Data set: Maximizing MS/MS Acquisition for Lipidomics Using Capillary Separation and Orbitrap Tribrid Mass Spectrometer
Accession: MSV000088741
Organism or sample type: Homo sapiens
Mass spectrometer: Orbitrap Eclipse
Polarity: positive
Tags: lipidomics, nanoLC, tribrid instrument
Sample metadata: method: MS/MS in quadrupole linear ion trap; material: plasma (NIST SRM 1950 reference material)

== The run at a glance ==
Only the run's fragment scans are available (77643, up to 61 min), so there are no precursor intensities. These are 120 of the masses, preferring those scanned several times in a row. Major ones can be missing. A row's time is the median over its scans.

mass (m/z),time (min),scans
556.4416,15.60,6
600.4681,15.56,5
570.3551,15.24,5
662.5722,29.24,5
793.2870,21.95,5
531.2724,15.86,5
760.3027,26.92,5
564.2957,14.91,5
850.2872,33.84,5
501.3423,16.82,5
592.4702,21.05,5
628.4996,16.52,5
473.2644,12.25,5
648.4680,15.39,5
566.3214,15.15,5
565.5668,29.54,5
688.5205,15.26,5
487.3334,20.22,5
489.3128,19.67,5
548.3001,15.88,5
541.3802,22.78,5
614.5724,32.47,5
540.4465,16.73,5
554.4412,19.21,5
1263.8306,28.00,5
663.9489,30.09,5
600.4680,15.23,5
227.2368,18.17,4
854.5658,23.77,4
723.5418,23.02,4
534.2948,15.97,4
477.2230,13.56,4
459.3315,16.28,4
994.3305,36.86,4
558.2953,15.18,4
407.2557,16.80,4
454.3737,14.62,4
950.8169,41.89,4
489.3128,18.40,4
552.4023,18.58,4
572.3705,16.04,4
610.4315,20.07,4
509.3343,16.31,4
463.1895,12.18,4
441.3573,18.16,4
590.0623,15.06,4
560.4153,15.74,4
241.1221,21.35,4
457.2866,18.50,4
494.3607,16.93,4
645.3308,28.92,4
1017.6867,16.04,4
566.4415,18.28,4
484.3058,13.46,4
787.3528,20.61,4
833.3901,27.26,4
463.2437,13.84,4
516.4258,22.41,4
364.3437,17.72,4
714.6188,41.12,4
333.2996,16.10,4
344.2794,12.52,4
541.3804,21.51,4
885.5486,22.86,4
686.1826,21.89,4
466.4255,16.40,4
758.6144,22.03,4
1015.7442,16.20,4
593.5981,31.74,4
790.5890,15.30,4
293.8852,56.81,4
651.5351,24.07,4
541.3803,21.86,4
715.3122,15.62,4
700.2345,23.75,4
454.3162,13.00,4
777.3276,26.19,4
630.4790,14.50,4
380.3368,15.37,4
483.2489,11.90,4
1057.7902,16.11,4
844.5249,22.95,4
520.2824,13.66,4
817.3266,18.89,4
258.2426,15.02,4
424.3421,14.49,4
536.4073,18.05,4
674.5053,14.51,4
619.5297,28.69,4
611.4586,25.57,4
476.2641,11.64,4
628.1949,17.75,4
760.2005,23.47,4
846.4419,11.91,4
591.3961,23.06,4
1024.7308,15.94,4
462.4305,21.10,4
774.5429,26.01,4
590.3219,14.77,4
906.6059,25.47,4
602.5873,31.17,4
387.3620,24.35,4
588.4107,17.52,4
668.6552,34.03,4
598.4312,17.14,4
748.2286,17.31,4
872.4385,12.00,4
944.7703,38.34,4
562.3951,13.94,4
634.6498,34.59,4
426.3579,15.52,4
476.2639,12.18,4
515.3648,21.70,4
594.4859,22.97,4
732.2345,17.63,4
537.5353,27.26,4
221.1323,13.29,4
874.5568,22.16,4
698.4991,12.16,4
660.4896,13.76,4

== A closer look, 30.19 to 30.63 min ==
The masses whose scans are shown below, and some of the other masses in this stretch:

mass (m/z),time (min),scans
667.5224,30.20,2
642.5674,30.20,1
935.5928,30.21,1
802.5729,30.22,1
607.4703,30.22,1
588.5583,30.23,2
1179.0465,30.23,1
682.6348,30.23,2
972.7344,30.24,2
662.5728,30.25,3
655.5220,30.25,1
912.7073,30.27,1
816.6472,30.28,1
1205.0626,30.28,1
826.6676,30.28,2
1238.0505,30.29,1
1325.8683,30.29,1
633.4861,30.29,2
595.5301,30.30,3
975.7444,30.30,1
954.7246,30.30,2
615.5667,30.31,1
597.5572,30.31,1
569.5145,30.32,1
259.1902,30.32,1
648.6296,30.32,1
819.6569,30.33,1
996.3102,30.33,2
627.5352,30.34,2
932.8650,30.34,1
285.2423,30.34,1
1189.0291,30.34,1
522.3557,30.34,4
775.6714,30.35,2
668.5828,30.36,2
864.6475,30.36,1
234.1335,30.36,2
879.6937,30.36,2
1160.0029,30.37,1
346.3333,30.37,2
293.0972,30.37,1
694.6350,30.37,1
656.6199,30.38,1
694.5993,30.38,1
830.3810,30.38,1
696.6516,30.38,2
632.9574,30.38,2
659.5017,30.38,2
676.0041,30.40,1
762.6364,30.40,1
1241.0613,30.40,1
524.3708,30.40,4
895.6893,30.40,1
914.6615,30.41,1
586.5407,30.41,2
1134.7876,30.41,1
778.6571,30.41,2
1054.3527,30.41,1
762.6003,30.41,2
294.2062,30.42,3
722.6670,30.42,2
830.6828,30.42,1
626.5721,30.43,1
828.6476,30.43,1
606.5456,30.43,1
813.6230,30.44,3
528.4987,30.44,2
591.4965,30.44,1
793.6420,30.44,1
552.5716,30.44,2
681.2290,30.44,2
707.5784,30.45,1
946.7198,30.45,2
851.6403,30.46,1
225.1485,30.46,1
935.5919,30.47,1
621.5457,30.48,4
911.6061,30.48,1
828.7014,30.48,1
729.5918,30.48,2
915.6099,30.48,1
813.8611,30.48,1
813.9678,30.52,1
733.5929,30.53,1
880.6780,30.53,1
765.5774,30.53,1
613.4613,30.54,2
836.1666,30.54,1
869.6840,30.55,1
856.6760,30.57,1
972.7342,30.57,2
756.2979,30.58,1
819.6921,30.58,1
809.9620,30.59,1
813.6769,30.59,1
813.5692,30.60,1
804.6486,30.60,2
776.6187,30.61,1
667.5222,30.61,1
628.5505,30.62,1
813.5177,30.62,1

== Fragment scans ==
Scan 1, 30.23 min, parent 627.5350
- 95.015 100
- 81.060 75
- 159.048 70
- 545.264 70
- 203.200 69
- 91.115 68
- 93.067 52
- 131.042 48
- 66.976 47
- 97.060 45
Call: Ion formula probably C41H71O4+. A better scan would help confirm this.

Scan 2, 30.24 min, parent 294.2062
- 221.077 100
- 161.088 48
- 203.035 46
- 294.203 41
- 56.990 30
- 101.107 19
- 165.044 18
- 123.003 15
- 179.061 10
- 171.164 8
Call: Ion formula probably C17H28NO3+. Some main peaks are unassigned, so the spectrum may be mixed.

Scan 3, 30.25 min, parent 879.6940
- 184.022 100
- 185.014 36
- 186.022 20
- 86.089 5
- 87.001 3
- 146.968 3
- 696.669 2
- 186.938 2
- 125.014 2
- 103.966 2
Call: Ion formula probably C51H96N2O7P+. A better scan would help confirm this. Some main peaks are unassigned, so the spectrum may be mixed.

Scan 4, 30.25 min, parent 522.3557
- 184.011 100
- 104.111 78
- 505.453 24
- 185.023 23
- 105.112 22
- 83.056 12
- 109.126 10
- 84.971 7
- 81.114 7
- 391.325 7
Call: Ion formula probably C26H53NO7P+. Some main peaks are unassigned, so the spectrum may be mixed.

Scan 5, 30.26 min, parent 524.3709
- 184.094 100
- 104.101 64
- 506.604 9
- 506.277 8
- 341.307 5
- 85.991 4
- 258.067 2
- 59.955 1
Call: Ion formula C26H55NO7P+; adduct and structure open. A better scan would help confirm this.

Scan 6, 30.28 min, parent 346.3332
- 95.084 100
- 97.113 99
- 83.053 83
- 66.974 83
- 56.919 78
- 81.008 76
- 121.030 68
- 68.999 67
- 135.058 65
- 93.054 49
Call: No confident formula. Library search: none.

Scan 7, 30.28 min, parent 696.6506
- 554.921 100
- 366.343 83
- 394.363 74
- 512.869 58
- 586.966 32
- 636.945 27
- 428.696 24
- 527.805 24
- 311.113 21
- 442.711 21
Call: Ion formula probably C43H86NO5+. Some main peaks are unassigned, so the spectrum may be mixed.

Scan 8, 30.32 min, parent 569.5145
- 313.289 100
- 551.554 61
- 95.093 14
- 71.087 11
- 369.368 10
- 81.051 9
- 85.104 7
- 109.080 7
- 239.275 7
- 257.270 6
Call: Ion formula C35H69O5+; adduct and structure open. A better scan would help confirm this. Some main peaks are unassigned, so the spectrum may be mixed.

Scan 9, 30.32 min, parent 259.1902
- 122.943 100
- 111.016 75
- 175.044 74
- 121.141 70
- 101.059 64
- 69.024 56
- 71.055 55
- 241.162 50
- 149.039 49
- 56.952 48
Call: Ion formula probably C14H27O4+. Some main peaks are unassigned, so the spectrum may be mixed.

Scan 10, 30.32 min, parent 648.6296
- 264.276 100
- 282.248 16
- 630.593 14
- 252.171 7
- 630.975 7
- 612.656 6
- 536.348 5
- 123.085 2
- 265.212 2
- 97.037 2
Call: Ion formula probably C42H82NO3+. A better scan would help confirm this. Some main peaks are unassigned, so the spectrum may be mixed.

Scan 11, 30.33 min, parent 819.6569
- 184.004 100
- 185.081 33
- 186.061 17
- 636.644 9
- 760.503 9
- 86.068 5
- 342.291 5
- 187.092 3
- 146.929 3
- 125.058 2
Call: Ion formula probably C45H92N2O8P+. A better scan would help confirm this.

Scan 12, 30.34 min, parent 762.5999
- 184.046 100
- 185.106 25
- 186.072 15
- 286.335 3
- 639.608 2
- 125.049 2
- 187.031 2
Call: Ion formula probably C42H85NO8P+.

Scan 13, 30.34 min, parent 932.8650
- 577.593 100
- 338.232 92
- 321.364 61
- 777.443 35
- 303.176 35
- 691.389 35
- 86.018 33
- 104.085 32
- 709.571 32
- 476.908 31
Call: Ion formula C59H114NO6+; adduct and structure open. Some main peaks are unassigned, so the spectrum may be mixed.

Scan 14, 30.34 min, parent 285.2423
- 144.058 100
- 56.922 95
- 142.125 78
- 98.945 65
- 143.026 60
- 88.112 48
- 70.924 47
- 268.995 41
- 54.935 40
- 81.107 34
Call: No confident formula. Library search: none.

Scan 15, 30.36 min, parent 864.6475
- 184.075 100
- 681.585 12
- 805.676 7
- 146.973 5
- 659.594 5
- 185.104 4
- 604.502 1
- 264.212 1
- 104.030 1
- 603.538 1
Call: Likely the lipid PC 42:5 (C50H90NO8P, [M+H]+). A better scan would help confirm this. Estimated probability 0.87.
Annotated peaks: 184.075: C12H10NO+; 659.594: C43H79O4+

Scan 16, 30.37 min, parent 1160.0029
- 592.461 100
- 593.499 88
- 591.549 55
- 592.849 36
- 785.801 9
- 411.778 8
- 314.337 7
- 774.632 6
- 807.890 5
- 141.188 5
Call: Ion formula probably C70H136NaO10+. Another ion of the same compound would help confirm this. Some main peaks are unassigned, so the spectrum may be mixed.

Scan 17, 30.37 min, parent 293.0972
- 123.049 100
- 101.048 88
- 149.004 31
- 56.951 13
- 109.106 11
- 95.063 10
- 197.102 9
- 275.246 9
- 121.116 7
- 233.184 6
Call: No confident formula. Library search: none.

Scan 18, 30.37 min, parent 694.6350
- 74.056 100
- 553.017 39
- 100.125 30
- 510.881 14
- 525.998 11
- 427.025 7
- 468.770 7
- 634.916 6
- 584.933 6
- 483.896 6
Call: Ion formula probably C43H84NO5+.

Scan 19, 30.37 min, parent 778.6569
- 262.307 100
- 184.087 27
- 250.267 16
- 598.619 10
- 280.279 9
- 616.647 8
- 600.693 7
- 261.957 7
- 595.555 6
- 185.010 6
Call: Ion formula probably C47H88NO7+. A better scan would help confirm this. Some main peaks are unassigned, so the spectrum may be mixed.

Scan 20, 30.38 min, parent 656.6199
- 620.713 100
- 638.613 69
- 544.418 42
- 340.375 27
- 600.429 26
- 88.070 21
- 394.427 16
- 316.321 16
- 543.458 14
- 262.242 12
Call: Ion formula probably C40H82NO5+. Some main peaks are unassigned, so the spectrum may be mixed.

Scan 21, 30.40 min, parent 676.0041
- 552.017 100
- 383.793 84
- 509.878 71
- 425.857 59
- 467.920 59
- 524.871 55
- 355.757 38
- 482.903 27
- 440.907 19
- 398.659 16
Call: Reads as inorganic or metal-containing ion. Estimated probability 0.65.

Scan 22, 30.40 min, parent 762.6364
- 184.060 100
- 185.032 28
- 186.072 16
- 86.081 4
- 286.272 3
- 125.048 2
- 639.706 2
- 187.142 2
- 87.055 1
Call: Ion formula probably C43H89NO7P+. Estimated probability 0.52.
Annotated peaks: 184.060: C8H10NO4+

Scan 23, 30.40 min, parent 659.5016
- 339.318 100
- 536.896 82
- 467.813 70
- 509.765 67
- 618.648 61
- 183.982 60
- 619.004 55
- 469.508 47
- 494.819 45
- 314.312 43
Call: Ion formula probably C39H72KO5+. Another ion of the same compound would help confirm this. Some main peaks are unassigned, so the spectrum may be mixed.

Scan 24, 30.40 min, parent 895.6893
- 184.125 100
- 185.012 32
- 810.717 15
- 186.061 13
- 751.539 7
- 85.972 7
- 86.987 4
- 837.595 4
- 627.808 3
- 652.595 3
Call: Ion formula probably C51H96N2O8P+. Estimated probability 0.59.
Annotated peaks: 751.539: C42H76N2O7P+ loss of C9H20O

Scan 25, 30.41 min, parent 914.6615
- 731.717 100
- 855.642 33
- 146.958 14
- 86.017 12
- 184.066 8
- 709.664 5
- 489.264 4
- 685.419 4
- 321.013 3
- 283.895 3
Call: Ion formula probably C52H94NNaO8P+. Another ion of the same compound would help confirm this.

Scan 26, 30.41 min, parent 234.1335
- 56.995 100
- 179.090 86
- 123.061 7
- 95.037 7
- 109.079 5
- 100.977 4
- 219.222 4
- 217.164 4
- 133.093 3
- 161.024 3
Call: Ion formula probably C10H20NO5+. Some main peaks are unassigned, so the spectrum may be mixed.

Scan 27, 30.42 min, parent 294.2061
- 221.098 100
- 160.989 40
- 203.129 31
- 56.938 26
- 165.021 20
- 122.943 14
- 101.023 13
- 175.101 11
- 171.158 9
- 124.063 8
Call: Ion formula probably C17H28NO3+. Some main peaks are unassigned, so the spectrum may be mixed.

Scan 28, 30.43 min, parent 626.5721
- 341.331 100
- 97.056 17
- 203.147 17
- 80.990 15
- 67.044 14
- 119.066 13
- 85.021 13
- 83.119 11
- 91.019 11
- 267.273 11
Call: Ion formula probably C38H76NO5+.

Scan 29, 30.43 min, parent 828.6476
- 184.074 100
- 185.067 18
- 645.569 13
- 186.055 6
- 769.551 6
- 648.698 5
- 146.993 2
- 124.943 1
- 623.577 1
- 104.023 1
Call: Ion formula probably C47H91NO8P+.

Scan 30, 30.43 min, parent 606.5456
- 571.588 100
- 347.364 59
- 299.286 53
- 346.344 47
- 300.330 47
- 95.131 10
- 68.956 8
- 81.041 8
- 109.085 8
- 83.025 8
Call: Ion formula probably C38H72NO4+. Some main peaks are unassigned, so the spectrum may be mixed.

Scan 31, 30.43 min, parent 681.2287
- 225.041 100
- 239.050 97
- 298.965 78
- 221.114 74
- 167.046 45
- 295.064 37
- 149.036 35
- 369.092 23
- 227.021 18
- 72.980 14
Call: Reads as siloxane background ion. A better scan would help confirm this. Estimated probability 0.93.

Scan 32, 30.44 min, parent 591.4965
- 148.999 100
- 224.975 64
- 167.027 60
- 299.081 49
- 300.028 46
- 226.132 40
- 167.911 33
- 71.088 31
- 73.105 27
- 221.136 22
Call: Ion formula C35H68NaO5+; adduct and structure open. Another ion of the same compound would help confirm this. Some main peaks are unassigned, so the spectrum may be mixed.

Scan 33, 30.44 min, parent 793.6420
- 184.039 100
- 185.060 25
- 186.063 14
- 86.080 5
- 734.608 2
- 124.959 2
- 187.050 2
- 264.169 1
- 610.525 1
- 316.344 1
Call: C43H90N2O8P+; most likely C43H86NO8P as [M+NH4]+. No structure assigned. A better scan would help confirm this. Estimated probability 0.83.
Annotated peaks: 184.039: C11H6NO2+; 185.060: C12H9O2+; 186.063: C7H10N2O4+•

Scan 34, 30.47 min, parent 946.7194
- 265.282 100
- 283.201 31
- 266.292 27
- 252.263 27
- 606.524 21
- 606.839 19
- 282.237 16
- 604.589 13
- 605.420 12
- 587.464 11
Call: Ion formula probably C52H100NO13+. Some main peaks are unassigned, so the spectrum may be mixed.

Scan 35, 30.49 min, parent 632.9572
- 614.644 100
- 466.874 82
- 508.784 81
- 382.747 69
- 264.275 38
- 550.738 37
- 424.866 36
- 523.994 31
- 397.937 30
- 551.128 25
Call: Reads as inorganic or metal-containing ion. Estimated probability 0.65.

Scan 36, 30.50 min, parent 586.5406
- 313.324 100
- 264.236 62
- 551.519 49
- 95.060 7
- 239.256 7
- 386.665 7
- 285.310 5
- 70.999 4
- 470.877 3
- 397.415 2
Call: Ion formula probably C35H72NO5+. A better scan would help confirm this. Some main peaks are unassigned, so the spectrum may be mixed.

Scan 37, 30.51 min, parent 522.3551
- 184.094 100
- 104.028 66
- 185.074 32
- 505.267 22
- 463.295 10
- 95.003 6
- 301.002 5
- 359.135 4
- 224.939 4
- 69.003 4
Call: Ion formula probably C26H53NO7P+. A better scan would help confirm this.

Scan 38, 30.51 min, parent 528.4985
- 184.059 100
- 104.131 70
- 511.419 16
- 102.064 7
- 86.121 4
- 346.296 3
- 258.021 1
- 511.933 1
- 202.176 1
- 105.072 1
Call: Ion formula probably C32H66NO4+.

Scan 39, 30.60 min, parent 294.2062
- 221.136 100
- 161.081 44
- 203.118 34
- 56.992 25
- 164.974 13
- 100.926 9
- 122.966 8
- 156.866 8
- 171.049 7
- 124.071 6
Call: Ion formula probably C17H28NO3+. Some main peaks are unassigned, so the spectrum may be mixed.

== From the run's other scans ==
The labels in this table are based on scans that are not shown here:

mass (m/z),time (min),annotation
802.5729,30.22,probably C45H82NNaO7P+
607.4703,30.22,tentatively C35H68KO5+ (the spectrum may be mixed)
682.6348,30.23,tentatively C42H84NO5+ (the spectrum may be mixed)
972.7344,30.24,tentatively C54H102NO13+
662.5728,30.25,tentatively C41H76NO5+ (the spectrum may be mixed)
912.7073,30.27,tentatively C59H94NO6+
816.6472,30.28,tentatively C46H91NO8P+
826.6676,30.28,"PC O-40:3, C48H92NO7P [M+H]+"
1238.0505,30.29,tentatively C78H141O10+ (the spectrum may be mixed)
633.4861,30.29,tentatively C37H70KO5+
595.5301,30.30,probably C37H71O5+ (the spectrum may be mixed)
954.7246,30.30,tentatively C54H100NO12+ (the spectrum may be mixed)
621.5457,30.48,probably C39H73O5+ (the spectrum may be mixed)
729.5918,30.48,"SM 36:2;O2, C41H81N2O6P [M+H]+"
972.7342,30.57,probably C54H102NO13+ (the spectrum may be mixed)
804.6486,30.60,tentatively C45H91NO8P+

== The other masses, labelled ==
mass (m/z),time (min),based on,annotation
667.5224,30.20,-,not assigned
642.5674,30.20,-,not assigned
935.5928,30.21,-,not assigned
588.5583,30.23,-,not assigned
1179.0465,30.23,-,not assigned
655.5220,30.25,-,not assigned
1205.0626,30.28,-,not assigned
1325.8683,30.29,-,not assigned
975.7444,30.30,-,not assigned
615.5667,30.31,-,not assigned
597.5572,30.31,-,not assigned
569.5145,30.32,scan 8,probably C35H69O5+ (the spectrum may be mixed)
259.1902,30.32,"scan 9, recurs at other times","tentatively C14H27O4+ (the spectrum may be mixed) (perhaps background, or a peak's tail)"
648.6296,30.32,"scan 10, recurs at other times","tentatively C42H82NO3+ (the spectrum may be mixed) (perhaps background, or a peak's tail)"
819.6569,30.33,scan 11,tentatively C45H92N2O8P+
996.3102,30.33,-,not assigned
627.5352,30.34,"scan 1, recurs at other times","tentatively C41H71O4+ (perhaps background, or a peak's tail)"
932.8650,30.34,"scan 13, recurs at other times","probably C59H114NO6+ (the spectrum may be mixed) (perhaps background, or a peak's tail)"
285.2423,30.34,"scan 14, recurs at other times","not assigned (perhaps background, or a peak's tail)"
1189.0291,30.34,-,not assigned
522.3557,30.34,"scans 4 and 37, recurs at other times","tentatively C26H53NO7P+ (the spectrum may be mixed) (perhaps background, or a peak's tail)"
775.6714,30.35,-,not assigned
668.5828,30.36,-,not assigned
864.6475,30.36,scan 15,"likely PC 42:5, C50H90NO8P [M+H]+"
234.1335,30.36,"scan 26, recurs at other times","tentatively C10H20NO5+ (the spectrum may be mixed) (perhaps background, or a peak's tail)"
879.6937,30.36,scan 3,tentatively C51H96N2O7P+ (the spectrum may be mixed)
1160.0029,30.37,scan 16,tentatively C70H136NaO10+ (the spectrum may be mixed)
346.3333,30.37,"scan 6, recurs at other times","not assigned (perhaps background, or a peak's tail)"
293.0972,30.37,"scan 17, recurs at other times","not assigned (perhaps background, or a peak's tail)"
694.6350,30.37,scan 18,tentatively C43H84NO5+
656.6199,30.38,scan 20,tentatively C40H82NO5+ (the spectrum may be mixed)
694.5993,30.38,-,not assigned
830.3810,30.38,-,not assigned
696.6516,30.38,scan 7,tentatively C43H86NO5+ (the spectrum may be mixed)
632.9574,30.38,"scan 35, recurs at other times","probably an inorganic or metal-containing ion (perhaps background, or a peak's tail)"
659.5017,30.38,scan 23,tentatively C39H72KO5+ (the spectrum may be mixed)
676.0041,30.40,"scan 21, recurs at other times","probably an inorganic or metal-containing ion (perhaps background, or a peak's tail)"
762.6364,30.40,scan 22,tentatively C43H89NO7P+
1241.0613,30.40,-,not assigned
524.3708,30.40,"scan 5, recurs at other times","probably C26H55NO7P+ (perhaps background, or a peak's tail)"
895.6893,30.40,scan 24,tentatively C51H96N2O8P+
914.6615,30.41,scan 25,tentatively C52H94NNaO8P+
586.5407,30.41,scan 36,tentatively C35H72NO5+ (the spectrum may be mixed)
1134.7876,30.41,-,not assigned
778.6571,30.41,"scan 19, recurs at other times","tentatively C47H88NO7+ (the spectrum may be mixed) (perhaps background, or a peak's tail)"
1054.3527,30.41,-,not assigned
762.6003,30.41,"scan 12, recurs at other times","tentatively C42H85NO8P+ (perhaps background, or a peak's tail)"
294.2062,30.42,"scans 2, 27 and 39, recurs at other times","tentatively C17H28NO3+ (the spectrum may be mixed) (perhaps background, or a peak's tail)"
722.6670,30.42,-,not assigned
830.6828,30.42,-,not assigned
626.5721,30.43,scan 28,tentatively C38H76NO5+
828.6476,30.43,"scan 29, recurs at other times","tentatively C47H91NO8P+ (perhaps background, or a peak's tail)"
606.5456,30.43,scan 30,tentatively C38H72NO4+ (the spectrum may be mixed)
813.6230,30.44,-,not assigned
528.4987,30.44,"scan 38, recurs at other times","tentatively C32H66NO4+ (perhaps background, or a peak's tail)"
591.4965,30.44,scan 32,probably C35H68NaO5+ (the spectrum may be mixed)
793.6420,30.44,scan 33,probably C43H86NO8P [M+NH4]+
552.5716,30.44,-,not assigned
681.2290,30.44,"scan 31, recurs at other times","probably a siloxane background ion (perhaps background, or a peak's tail)"
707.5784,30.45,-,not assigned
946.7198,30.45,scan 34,tentatively C52H100NO13+ (the spectrum may be mixed)
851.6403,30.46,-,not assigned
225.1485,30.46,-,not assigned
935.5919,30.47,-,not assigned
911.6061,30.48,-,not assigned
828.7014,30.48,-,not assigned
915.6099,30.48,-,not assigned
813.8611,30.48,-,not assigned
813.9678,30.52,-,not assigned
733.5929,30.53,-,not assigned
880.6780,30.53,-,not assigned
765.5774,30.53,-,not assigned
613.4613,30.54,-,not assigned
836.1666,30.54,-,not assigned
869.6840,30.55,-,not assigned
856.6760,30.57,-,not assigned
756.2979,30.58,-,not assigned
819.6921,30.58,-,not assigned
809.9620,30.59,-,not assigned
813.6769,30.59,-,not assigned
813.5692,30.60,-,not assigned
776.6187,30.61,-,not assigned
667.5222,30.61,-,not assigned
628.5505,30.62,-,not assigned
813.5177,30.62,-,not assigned